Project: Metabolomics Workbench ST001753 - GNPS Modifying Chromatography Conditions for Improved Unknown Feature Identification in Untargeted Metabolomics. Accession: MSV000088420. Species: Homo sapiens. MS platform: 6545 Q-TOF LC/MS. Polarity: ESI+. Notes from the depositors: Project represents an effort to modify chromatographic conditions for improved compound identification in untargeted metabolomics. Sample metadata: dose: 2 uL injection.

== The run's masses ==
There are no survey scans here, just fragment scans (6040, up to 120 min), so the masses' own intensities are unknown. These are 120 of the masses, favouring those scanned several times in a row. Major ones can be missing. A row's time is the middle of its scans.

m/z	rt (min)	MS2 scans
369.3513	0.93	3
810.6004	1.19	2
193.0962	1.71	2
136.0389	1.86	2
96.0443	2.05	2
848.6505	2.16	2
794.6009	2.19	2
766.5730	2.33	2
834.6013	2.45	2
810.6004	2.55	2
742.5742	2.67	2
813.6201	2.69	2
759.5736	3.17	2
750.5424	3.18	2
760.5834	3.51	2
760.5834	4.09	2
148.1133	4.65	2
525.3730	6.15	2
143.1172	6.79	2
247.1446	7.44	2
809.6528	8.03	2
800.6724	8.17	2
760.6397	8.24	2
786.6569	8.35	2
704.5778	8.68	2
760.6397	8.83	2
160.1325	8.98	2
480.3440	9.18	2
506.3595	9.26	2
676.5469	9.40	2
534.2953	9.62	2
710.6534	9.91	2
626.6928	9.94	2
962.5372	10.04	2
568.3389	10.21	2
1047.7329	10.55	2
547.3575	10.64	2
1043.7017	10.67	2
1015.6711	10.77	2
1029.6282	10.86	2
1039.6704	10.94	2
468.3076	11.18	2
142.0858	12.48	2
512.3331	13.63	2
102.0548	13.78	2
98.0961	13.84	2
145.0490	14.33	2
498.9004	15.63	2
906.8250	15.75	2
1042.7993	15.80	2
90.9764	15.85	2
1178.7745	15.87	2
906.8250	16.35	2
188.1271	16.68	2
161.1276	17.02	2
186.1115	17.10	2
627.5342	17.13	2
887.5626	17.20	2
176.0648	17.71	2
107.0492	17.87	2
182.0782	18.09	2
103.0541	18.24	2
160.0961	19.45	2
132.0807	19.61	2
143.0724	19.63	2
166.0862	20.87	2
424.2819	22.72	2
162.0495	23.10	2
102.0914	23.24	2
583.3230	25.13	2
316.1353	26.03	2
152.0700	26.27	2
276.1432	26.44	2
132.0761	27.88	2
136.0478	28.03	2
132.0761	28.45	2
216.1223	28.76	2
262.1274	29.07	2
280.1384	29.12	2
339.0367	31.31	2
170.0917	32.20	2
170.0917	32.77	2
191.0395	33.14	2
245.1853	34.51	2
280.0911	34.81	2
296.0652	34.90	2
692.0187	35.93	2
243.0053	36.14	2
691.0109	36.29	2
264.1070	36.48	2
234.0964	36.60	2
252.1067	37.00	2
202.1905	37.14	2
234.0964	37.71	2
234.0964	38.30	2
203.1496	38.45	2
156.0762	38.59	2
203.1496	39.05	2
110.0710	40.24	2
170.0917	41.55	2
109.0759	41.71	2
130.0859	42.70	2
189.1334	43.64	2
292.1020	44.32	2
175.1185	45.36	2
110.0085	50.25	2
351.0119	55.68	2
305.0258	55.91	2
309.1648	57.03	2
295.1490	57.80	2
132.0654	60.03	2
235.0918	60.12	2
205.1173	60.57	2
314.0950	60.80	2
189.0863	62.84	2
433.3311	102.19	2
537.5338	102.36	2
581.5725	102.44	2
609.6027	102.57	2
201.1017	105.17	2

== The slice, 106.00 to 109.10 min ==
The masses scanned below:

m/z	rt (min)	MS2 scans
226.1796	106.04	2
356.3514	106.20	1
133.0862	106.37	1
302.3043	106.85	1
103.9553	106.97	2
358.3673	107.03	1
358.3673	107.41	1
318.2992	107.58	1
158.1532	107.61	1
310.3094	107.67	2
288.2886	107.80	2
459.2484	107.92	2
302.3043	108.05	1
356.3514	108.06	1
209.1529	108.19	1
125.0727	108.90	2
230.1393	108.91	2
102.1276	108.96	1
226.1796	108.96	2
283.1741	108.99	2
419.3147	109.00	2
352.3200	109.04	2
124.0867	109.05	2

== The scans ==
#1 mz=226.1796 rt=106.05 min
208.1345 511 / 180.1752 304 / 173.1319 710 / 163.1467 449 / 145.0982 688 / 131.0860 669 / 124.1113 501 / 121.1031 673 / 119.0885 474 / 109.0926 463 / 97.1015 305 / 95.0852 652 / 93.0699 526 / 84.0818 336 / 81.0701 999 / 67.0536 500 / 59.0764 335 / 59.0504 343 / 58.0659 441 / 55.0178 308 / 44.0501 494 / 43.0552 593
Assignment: Best ion formula, uncertain: C13H24NO2+.
Peak formulas, by exact mass: m/z 180.1752 C12H22N+ loss of CH2O2; m/z 173.1319 C13H17+ loss of 2 H2O + NH3; m/z 131.0860 C10H11+; m/z 97.1015 C7H13+; m/z 95.0852 C7H11+; m/z 93.0699 C7H9+; m/z 81.0701 C6H9+; m/z 67.0536 C5H7+; m/z 55.0178 C3H3O+; m/z 43.0552 C3H7+

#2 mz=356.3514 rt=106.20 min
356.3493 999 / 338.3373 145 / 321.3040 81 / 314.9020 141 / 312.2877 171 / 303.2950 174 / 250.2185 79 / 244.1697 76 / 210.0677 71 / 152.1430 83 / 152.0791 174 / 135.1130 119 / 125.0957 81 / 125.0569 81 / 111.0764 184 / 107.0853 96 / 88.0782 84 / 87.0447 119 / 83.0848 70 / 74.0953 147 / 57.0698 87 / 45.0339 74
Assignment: Best ion formula, uncertain: C22H46NO2+.

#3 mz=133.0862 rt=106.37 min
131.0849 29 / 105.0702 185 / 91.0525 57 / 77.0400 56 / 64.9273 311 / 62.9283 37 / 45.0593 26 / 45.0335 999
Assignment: Likely formula C6H12O3 ([M+H]+, ion C6H13O3+).
Candidates for C6H12O3 [M+H]+, with the chance of each: Paraldehyde, CC1OC(C)OC(C)O1, p=36%; something else, p=64%
Peak formulas, by exact mass: m/z 45.0335 C2H5O+ loss of C4H8O2

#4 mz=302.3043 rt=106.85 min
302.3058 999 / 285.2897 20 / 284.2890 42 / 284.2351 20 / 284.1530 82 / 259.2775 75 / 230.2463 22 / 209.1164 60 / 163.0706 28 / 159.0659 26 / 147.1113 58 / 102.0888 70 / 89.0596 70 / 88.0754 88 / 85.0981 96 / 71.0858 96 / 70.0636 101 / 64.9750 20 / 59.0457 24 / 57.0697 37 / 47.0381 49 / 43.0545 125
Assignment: Likely formula C18H39NO2 ([M+H]+, ion C18H40NO2+).

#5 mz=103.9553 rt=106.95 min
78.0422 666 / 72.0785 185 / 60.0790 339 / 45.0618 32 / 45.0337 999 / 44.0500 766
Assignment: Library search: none. No confident formula.

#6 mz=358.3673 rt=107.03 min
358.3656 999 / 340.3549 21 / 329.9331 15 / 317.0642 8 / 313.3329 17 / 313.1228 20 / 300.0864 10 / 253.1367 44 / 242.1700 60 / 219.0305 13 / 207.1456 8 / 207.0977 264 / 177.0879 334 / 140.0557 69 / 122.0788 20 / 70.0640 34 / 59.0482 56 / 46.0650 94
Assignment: Best ion formula, uncertain: C22H48NO2+.

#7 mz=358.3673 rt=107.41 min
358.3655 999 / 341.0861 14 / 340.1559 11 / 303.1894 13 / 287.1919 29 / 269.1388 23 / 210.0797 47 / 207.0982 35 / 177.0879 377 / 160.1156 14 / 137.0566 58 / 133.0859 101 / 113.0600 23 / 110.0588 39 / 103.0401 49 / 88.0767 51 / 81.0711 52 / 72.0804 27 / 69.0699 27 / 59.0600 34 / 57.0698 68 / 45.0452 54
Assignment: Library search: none. No confident formula. Fragments with one fitting formula: 113.0600 C6H9O2+, 72.0804 C4H10N+, 69.0699 C5H9+, 59.0600 C2H7N2+, 57.0698 C4H9+.

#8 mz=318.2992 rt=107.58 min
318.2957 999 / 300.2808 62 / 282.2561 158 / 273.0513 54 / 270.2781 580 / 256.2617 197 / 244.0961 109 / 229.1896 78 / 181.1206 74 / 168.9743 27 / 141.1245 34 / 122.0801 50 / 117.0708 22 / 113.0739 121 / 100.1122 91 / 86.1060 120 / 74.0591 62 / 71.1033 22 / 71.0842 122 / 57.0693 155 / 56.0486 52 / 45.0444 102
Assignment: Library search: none. Ranked ion formulas (unconfirmed): C18H40NO3+, score 0.35. Fragments with one fitting formula: 122.0801 C4H12NO3+, 100.1122 C6H14N+, 74.0591 C3H8NO+, 57.0693 C4H9+, 56.0486 C3H6N+.

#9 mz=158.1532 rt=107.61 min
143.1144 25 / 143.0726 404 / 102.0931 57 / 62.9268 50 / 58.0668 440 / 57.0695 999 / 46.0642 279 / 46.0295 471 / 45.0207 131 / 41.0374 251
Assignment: Likely formula C9H19NO ([M+H]+, ion C9H20NO+).
Candidates for C9H19NO [M+H]+, with the chance of each: 2,2,6,6-Tetramethyl-4-piperidinol, CC1(C)CC(O)CC(C)(C)N1, p=14%; something else, p=86%
Peak formulas, by exact mass: m/z 57.0695 C4H9+; m/z 46.0642 C2H8N+; m/z 46.0295 CH4NO+; m/z 41.0374 C3H5+

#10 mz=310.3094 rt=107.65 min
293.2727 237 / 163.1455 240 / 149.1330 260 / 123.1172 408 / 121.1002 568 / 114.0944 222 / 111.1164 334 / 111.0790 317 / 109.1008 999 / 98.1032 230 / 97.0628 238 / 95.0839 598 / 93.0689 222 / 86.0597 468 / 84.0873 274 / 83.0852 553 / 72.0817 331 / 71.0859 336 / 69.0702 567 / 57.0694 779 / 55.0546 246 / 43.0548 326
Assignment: A weak lead: FA 20:1 amide, C20H39NO, [M+H]+.
Peak formulas, by exact mass: m/z 149.1330 C11H17+; m/z 123.1172 C9H15+; m/z 121.1002 C9H13+; m/z 111.1164 C8H15+; m/z 109.1008 C8H13+; m/z 93.0689 C7H9+; m/z 86.0597 C4H8NO+; m/z 83.0852 C6H11+; m/z 72.0817 C4H10N+; m/z 71.0859 C5H11+; m/z 69.0702 C5H9+; m/z 57.0694 C4H9+; m/z 55.0546 C4H7+; m/z 43.0548 C3H7+

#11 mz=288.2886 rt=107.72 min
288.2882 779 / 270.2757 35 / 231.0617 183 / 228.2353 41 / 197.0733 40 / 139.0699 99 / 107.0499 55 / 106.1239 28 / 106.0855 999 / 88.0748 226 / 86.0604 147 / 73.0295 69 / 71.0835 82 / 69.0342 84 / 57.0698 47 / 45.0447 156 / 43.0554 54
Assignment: Likely formula C17H37NO2 ([M+H]+, ion C17H38NO2+).
Candidates for C17H34O2 [M+NH4]+, with the chance of each: Methyl hexadecanoate, CCCCCCCCCCCCCCCC(=O)OC, p=12%; FA 17:0, CCCCCCCCCCCCCCCCC(=O)O, p=7%; something else, p=81%
Peak formulas, by exact mass: m/z 288.2882 C17H38NO2+ precursor; m/z 106.0855 C4H12NO2+; m/z 88.0748 C4H10NO+; m/z 86.0604 C4H8NO+; m/z 69.0342 C4H5O+; m/z 57.0698 C4H9+

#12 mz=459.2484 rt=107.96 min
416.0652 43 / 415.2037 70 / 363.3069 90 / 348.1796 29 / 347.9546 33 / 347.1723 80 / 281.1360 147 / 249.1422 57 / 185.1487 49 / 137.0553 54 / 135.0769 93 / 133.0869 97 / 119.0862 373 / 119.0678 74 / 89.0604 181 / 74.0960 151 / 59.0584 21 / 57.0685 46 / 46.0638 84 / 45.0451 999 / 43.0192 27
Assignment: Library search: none. No confident formula. Fragments with one fitting formula: 119.0862 C9H11+, 89.0604 C4H9O2+, 74.0960 C4H12N+. Commonly read as 89.0604 (polyethylene glycol unit), though other structures fit.

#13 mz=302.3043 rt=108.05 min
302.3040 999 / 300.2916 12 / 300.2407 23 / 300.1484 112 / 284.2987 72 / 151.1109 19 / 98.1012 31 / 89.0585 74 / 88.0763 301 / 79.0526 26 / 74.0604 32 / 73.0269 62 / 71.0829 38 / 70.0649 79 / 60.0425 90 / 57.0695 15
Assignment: Ion formula C18H40NO2+; adduct and structure open. Likely class: Fatty Acyls.
Peak formulas, by exact mass: m/z 302.3040 C18H40NO2+ precursor; m/z 88.0763 C4H10NO+; m/z 74.0604 C3H8NO+; m/z 70.0649 C4H8N+; m/z 57.0695 C4H9+

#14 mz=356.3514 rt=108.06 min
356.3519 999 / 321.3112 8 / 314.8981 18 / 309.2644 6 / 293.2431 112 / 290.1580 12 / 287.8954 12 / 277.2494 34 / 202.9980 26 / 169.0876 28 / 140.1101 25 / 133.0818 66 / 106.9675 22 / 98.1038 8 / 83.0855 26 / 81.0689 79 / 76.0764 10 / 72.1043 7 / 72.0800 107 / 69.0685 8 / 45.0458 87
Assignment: Best ion formula, uncertain: C22H46NO2+.

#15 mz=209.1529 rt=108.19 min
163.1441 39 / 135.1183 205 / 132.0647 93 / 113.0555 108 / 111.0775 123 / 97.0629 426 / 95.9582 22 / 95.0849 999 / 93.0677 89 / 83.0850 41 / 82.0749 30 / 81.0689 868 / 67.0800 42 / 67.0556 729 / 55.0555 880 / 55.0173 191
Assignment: Ion formula C13H21O2+; adduct and structure open. This scan alone may not settle the call.

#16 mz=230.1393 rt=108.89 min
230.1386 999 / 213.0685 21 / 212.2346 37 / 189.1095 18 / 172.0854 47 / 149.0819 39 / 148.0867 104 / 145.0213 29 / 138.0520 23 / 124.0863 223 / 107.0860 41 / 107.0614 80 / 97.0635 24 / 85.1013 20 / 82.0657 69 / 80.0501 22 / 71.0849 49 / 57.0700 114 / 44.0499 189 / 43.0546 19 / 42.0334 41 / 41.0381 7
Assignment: Ion formula C12H16N5+; adduct and structure open. Likely class: Diazines. This scan alone may not settle the call.
Peak formulas, by exact mass: m/z 230.1386 C12H16N5+ precursor; m/z 149.0819 C7H9N4+ loss of C5H7N; m/z 148.0867 C8H10N3+ loss of C4H6N2; m/z 124.0863 C6H10N3+; m/z 107.0860 C8H11+; m/z 85.1013 C6H13+; m/z 82.0657 C5H8N+; m/z 80.0501 C5H6N+; m/z 71.0849 C5H11+; m/z 57.0700 C4H9+; m/z 44.0499 C2H6N+; m/z 43.0546 C3H7+; m/z 42.0334 C2H4N+

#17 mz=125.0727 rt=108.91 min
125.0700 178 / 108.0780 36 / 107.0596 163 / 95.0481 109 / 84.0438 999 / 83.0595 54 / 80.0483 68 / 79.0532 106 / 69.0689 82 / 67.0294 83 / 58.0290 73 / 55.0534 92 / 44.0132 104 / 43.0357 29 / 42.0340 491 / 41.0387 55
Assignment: Ion formula C6H9N2O+; adduct and structure open.
Peak formulas, by exact mass: m/z 125.0700 C6H9N2O+ precursor; m/z 107.0596 C6H7N2+ loss of H2O; m/z 84.0438 C4H6NO+ loss of C2H3N; m/z 83.0595 C4H7N2+ loss of C2H2O; m/z 80.0483 C5H6N+ loss of CH3NO; m/z 69.0689 C5H9+ loss of CN2O; m/z 67.0294 C3H3N2+ loss of C3H6O; m/z 58.0290 C2H4NO+ loss of C4H5N; m/z 55.0534 C4H7+ loss of C2H2N2O; m/z 44.0132 CH2NO+ loss of C5H7N; m/z 42.0340 C2H4N+ loss of C4H5NO; m/z 41.0387 C3H5+ loss of C3H4N2O

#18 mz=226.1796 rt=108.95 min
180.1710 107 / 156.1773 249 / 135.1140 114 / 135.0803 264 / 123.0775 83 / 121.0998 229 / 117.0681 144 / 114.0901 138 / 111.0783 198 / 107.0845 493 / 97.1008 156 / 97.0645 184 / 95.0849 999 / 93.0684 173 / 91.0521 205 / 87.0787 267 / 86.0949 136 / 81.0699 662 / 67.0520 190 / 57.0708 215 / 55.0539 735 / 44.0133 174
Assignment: Ion formula C13H24NO2+; adduct and structure open.
Peak formulas, by exact mass: m/z 114.0901 C6H12NO+; m/z 107.0845 C8H11+; m/z 97.1008 C7H13+; m/z 97.0645 C6H9O+; m/z 95.0849 C7H11+; m/z 81.0699 C6H9+; m/z 57.0708 C4H9+; m/z 55.0539 C4H7+; m/z 44.0133 CH2NO+

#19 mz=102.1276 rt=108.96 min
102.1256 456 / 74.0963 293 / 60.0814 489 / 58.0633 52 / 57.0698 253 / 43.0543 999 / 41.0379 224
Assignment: Ion formula C6H16N+; adduct and structure open. Likely class: Organonitrogen compounds.
Peak formulas, by exact mass: m/z 74.0963 C4H12N+ loss of C2H4; m/z 60.0814 C3H10N+ loss of C3H6; m/z 57.0698 C4H9+ loss of C2H7N; m/z 43.0543 C3H7+ loss of C3H9N; m/z 41.0379 C3H5+

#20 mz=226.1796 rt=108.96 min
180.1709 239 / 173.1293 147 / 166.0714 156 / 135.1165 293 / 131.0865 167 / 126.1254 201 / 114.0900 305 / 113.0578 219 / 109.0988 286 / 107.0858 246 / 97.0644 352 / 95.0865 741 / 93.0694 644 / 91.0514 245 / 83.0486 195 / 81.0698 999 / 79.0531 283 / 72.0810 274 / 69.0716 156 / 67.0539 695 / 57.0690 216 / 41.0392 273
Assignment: Ion formula C13H24NO2+; adduct and structure open.
Peak formulas, by exact mass: m/z 135.1165 C10H15+ loss of C3H9NO2; m/z 107.0858 C8H11+; m/z 97.0644 C6H9O+; m/z 93.0694 C7H9+; m/z 83.0486 C5H7O+; m/z 81.0698 C6H9+; m/z 79.0531 C6H7+; m/z 72.0810 C4H10N+; m/z 67.0539 C5H7+; m/z 57.0690 C4H9+; m/z 41.0392 C3H5+

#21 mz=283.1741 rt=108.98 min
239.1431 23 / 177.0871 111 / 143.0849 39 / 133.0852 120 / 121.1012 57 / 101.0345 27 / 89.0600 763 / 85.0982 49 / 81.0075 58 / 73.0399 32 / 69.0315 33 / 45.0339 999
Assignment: [M+H]+ of C12H26O7: Hexaethylene glycol, OCCOCCOCCOCCOCCOCCO, or an isomer much like it. Likely class: Organooxygen compounds.
Candidates for C12H26O7 [M+H]+, with the chance of each: Hexaethylene glycol, OCCOCCOCCOCCOCCOCCO, p=47%; something else, p=53%
Peak formulas, by exact mass: m/z 133.0852 C6H13O3+; m/z 121.1012 C9H13+; m/z 89.0600 C4H9O2+; m/z 45.0339 C2H5O+

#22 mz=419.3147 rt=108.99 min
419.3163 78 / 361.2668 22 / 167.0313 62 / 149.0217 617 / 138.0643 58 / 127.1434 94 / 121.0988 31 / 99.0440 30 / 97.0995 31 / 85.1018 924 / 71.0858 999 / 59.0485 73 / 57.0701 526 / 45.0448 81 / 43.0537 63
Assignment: Neutral formula C26H42O4 ([M+H]+); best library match Bis(3,5,5-trimethylhexyl) phthalate, SMILES CC(CCOC(=O)c1ccccc1C(=O)OCCC(C)CC(C)(C)C)CC(C)(C)C. The spectrum does not separate it from Maxacalcitol (C=C1C(=CC=C2CCCC3(C)C2CCC3C(C)OCCC(C)(C)O)CC(O)CC1O).
Peak formulas, by exact mass: m/z 419.3163 C26H43O4+ precursor; m/z 85.1018 C6H13+; m/z 71.0858 C5H11+; m/z 57.0701 C4H9+; m/z 43.0537 C3H7+

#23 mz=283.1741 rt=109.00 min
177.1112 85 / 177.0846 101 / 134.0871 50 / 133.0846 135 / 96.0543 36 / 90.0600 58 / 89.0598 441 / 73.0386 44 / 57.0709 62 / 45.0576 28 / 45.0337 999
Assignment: [M+H]+ of C12H26O7: Hexaethylene glycol, OCCOCCOCCOCCOCCOCCO, or an isomer much like it. Likely class: Organooxygen compounds.
Candidates for C12H26O7 [M+H]+, with the chance of each: Hexaethylene glycol, OCCOCCOCCOCCOCCOCCO, p=47%; something else, p=53%
Peak formulas, by exact mass: m/z 177.1112 C8H17O4+; m/z 133.0846 C6H13O3+; m/z 89.0598 C4H9O2+; m/z 45.0337 C2H5O+

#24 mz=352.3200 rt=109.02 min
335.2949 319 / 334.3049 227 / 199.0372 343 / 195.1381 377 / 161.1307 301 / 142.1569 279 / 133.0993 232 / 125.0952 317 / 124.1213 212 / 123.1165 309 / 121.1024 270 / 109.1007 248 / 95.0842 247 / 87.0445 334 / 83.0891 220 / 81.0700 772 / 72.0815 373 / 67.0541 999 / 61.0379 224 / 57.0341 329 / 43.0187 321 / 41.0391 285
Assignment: Likely formula C22H41NO2 ([M+H]+, ion C22H42NO2+).
Peak formulas, by exact mass: m/z 335.2949 C22H39O2+ loss of NH3; m/z 195.1381 C12H19O2+; m/z 125.0952 C8H13O+; m/z 123.1165 C9H15+; m/z 109.1007 C8H13+; m/z 87.0445 C4H7O2+; m/z 81.0700 C6H9+; m/z 72.0815 C4H10N+; m/z 67.0541 C5H7+; m/z 57.0341 C3H5O+; m/z 43.0187 C2H3O+; m/z 41.0391 C3H5+

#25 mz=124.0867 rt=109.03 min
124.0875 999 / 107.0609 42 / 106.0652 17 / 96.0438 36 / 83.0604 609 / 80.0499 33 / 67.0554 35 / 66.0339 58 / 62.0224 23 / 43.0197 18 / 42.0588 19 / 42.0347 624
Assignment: Ion formula C6H10N3+; adduct and structure open.
Peak formulas, by exact mass: m/z 124.0875 C6H10N3+ precursor; m/z 107.0609 C6H7N2+ loss of NH3; m/z 83.0604 C4H7N2+ loss of C2H3N; m/z 80.0499 C5H6N+ loss of CH4N2; m/z 66.0339 C4H4N+ loss of C2H6N2; m/z 42.0347 C2H4N+ loss of C4H6N2

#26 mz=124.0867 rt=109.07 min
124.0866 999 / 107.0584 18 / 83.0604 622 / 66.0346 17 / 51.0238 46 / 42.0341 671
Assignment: Ion formula C6H10N3+; adduct and structure open.
Peak formulas, by exact mass: m/z 124.0866 C6H10N3+ precursor; m/z 83.0604 C4H7N2+ loss of C2H3N; m/z 51.0238 C4H3+ loss of C2H7N3; m/z 42.0341 C2H4N+ loss of C4H6N2

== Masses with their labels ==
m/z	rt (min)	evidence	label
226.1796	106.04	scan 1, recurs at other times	tentatively C13H24NO2+ (perhaps background, or a peak's tail)
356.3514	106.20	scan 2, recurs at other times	tentatively C22H46NO2+ (perhaps background, or a peak's tail)
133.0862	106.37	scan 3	probably C6H12O3 [M+H]+
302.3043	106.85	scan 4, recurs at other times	probably C18H39NO2 [M+H]+ (perhaps background, or a peak's tail)
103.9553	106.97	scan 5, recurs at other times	no label (perhaps background, or a peak's tail)
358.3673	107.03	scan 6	tentatively C22H48NO2+
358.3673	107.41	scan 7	no label
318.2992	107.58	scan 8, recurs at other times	no label (perhaps background, or a peak's tail)
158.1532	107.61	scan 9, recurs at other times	probably C9H19NO [M+H]+ (perhaps background, or a peak's tail)
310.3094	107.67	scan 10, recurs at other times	tentatively FA 20:1 amide, C20H39NO [M+H]+ (perhaps background, or a peak's tail)
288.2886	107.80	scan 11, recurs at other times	probably C17H37NO2 [M+H]+ (perhaps background, or a peak's tail)
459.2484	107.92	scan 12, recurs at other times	no label (perhaps background, or a peak's tail)
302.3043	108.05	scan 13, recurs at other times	C18H40NO2+ (perhaps background, or a peak's tail)
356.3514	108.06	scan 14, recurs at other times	tentatively C22H46NO2+ (perhaps background, or a peak's tail)
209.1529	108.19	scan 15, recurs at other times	probably C13H21O2+ (perhaps background, or a peak's tail)
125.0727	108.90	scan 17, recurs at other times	C6H9N2O+ (perhaps background, or a peak's tail)
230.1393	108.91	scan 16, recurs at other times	probably C12H16N5+ (perhaps background, or a peak's tail)
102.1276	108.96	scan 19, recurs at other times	C6H16N+ (perhaps background, or a peak's tail)
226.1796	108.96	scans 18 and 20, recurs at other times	C13H24NO2+ (perhaps background, or a peak's tail)
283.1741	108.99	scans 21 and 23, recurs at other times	Hexaethylene glycol or an isomer, C12H26O7 [M+H]+, usually a lab contaminant (perhaps background, or a peak's tail)
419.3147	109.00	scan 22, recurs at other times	putatively Bis(3,5,5-trimethylhexyl) phthalate or an isomer, C26H42O4 [M+H]+, usually a lab contaminant (perhaps background, or a peak's tail)
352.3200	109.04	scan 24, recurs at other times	probably C22H41NO2 [M+H]+ (perhaps background, or a peak's tail)
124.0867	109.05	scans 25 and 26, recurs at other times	C6H10N3+ (perhaps background, or a peak's tail)